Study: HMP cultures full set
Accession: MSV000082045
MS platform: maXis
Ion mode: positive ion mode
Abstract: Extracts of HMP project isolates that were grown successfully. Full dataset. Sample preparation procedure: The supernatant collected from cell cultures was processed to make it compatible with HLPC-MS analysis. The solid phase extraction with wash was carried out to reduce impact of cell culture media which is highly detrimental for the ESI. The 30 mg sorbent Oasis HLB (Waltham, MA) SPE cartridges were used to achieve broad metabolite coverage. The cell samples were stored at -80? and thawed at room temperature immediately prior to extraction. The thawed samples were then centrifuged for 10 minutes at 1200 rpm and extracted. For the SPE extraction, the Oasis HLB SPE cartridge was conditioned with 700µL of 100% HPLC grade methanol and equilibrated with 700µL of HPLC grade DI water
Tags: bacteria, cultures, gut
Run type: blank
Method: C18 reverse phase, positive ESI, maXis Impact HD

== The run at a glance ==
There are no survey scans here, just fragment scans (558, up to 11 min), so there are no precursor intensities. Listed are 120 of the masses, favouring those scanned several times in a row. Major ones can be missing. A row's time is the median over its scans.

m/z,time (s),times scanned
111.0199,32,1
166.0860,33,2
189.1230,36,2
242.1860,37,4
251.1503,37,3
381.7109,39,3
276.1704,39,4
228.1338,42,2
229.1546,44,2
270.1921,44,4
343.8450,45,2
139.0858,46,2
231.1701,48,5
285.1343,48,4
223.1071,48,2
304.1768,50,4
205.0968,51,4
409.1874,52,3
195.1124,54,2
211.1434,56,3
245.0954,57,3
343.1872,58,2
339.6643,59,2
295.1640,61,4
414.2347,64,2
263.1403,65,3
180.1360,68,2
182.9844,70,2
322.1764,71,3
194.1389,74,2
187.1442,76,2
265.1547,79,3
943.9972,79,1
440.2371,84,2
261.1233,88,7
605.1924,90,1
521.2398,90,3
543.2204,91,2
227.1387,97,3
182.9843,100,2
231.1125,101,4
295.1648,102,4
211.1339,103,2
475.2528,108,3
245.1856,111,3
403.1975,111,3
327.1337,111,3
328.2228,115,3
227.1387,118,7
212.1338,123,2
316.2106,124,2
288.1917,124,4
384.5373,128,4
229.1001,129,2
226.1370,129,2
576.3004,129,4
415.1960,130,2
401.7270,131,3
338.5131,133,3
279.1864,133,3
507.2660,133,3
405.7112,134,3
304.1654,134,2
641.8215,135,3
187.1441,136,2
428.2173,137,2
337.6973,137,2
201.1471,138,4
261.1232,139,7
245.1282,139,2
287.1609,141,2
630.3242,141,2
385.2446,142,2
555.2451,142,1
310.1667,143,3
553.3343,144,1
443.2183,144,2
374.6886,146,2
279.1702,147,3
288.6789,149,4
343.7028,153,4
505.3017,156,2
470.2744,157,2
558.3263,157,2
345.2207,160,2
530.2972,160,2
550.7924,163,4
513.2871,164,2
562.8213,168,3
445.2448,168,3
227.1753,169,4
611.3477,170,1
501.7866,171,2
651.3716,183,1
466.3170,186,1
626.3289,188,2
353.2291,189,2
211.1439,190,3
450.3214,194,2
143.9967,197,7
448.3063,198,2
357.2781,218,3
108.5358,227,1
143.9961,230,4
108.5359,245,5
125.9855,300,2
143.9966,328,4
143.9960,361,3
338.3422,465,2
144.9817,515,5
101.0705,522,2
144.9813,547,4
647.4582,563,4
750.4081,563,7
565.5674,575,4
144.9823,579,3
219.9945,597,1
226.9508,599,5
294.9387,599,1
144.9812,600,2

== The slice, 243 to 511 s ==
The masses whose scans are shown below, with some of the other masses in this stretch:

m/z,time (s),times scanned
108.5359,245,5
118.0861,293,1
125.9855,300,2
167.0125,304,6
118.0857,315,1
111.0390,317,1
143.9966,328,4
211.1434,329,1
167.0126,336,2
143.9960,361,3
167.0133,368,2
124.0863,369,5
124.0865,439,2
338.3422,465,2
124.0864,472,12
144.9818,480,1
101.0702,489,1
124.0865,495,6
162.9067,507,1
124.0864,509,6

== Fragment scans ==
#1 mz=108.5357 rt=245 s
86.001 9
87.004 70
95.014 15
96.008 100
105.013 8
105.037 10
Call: Unassigned.

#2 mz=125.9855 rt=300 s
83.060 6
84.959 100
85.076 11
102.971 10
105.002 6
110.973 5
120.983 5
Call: Likely calcium adduct ion: CaC3H4NO2+. A better scan would help confirm this.

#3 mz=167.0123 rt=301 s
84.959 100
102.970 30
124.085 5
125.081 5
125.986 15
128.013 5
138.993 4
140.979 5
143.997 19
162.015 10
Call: Reads as inorganic or metal-containing ion.

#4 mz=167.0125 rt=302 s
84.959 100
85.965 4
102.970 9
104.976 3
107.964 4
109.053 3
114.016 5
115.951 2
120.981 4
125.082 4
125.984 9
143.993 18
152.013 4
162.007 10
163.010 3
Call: Reads as inorganic or metal-containing ion.

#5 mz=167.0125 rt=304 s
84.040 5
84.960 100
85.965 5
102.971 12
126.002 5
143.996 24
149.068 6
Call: Likely calcium adduct ion: CaC5H7N2O2+.

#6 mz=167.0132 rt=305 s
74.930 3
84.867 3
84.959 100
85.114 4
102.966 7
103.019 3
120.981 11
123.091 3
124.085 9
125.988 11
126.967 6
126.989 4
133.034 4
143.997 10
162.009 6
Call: Reads as inorganic or metal-containing ion.

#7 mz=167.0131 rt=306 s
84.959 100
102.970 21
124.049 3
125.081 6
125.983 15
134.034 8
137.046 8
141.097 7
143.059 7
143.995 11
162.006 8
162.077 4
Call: Reads as inorganic or metal-containing ion.

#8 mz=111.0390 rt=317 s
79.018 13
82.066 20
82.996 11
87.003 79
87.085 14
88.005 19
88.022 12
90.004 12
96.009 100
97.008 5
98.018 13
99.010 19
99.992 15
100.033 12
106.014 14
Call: Not annotated.

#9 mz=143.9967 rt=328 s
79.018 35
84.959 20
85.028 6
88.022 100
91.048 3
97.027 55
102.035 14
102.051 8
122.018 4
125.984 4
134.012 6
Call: Fragments with one fitting formula: 79.018 C5H3O+.

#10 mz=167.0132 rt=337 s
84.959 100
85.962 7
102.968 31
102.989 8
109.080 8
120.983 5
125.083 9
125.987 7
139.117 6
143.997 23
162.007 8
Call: Reads as inorganic or metal-containing ion.

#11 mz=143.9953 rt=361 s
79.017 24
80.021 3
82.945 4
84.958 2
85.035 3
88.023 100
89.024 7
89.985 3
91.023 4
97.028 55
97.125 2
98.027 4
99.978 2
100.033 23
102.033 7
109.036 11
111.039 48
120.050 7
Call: Fragments with one fitting formula: 79.017 C5H3O+.

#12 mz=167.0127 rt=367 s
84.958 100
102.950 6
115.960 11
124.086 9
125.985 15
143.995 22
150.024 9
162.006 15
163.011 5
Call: Reads as inorganic or metal-containing ion.

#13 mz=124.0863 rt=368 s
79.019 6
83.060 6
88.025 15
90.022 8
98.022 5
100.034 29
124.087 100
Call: Ion formula probably C6H10N3+. A better scan would help confirm this.

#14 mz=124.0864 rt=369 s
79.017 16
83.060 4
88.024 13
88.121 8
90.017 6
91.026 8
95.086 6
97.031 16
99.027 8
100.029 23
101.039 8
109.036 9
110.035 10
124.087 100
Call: Ion formula probably C6H10N3+. A better scan would help confirm this.

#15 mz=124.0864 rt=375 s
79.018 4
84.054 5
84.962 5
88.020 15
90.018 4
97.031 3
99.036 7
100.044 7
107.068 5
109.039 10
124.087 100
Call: Ion formula probably C6H10N3+. A better scan would help confirm this.

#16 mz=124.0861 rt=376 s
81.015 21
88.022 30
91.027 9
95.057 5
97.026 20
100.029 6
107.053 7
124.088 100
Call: Ion formula probably C6H10N3+. A better scan would help confirm this.

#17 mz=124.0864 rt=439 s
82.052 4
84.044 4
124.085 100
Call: [M+H]+ of C6H9N3; best candidate, uncertain: 2-amino-4,6-dimethylpyrimidine, Cc1cc(C)nc(N)n1. Likely class: Diazines. A better scan would help confirm this.
Candidates for C6H9N3 [M+H]+, with the chance of each:
2-amino-4,6-dimethylpyrimidine, Cc1cc(C)nc(N)n1 0.55
2,5-dimethylpyrimidin-4-amine, Cc1ncc(C)c(N)n1 0.06
something else 0.39

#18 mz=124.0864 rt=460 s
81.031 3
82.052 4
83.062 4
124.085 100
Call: Composition C6H10N3+; not identified further.
Peak formulas, by exact mass:
m/z 81.031 C3H3N3+•
m/z 124.085 precursor

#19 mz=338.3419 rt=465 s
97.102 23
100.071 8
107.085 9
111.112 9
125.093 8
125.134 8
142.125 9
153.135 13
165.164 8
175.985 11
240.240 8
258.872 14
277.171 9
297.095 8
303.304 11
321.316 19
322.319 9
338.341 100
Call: Composition C22H44NO+; not identified further.

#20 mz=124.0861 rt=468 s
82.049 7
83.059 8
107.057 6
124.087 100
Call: Composition C6H10N3+; not identified further.

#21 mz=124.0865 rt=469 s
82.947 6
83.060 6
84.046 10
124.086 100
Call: Ion formula probably C6H10N3+.

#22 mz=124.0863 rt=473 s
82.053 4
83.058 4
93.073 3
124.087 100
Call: Ion formula probably C6H10N3+.

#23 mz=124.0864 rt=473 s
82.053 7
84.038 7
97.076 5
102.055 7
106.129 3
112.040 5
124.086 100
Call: Composition C6H10N3+; not identified further. A better scan would help confirm this.

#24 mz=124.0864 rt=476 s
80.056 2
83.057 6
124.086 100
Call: Composition C6H10N3+; not identified further. A better scan would help confirm this.

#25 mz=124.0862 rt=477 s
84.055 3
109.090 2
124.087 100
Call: Likely formula C6H9N3 ([M+H]+, ion C6H10N3+). A better scan would help confirm this.
Candidates for C6H9N3 [M+H]+, with the chance of each:
benzene-1,3,5-triamine, Nc1cc(N)cc(N)c1 0.33
benzene-1,2,4-triamine, Nc1ccc(N)c(N)c1 0.05
3-[(Z)-prop-1-enyl]imidazol-4-amine, CC=Cn1cncc1N 0.04
something else 0.58
Peak formulas, by exact mass:
m/z 84.055 C3H6N3+
m/z 124.087 precursor

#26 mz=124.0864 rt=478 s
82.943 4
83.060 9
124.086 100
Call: Composition C6H10N3+; not identified further. A better scan would help confirm this.
Peak formulas, by exact mass:
m/z 83.060 C4H7N2+
m/z 124.086 precursor

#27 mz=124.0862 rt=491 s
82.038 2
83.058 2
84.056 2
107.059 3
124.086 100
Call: Composition C6H10N3+; not identified further. A better scan would help confirm this.

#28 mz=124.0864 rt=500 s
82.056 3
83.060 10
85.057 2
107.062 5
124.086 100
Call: Composition C6H10N3+; not identified further. A better scan would help confirm this.

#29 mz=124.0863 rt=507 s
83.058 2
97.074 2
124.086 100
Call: Composition C6H10N3+; not identified further. A better scan would help confirm this.

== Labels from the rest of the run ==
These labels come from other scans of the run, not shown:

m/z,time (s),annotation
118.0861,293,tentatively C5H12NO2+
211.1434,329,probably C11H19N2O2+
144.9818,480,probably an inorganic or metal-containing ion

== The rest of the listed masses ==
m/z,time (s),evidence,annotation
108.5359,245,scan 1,not assigned
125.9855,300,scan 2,probably a calcium adduct ion
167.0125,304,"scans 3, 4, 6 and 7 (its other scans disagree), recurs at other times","probably an inorganic or metal-containing ion (perhaps background, or a peak's tail)"
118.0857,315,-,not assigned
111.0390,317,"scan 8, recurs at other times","not assigned (perhaps background, or a peak's tail)"
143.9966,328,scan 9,not assigned
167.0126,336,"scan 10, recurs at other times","probably an inorganic or metal-containing ion (perhaps background, or a peak's tail)"
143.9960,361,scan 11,not assigned
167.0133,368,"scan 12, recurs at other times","probably an inorganic or metal-containing ion (perhaps background, or a peak's tail)"
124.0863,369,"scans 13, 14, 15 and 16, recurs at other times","tentatively C6H10N3+ (perhaps background, or a peak's tail)"
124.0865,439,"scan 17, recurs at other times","tentatively 2-amino-4,6-dimethylpyrimidine, C6H9N3 [M+H]+ (perhaps background, or a peak's tail)"
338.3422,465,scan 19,probably C22H44NO+
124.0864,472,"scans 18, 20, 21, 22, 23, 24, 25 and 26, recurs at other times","probably C6H9N3 [M+H]+ (perhaps background, or a peak's tail)"
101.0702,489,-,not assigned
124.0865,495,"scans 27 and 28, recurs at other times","probably C6H10N3+ (perhaps background, or a peak's tail)"
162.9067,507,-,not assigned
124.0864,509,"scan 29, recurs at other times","probably C6H10N3+ (perhaps background, or a peak's tail)"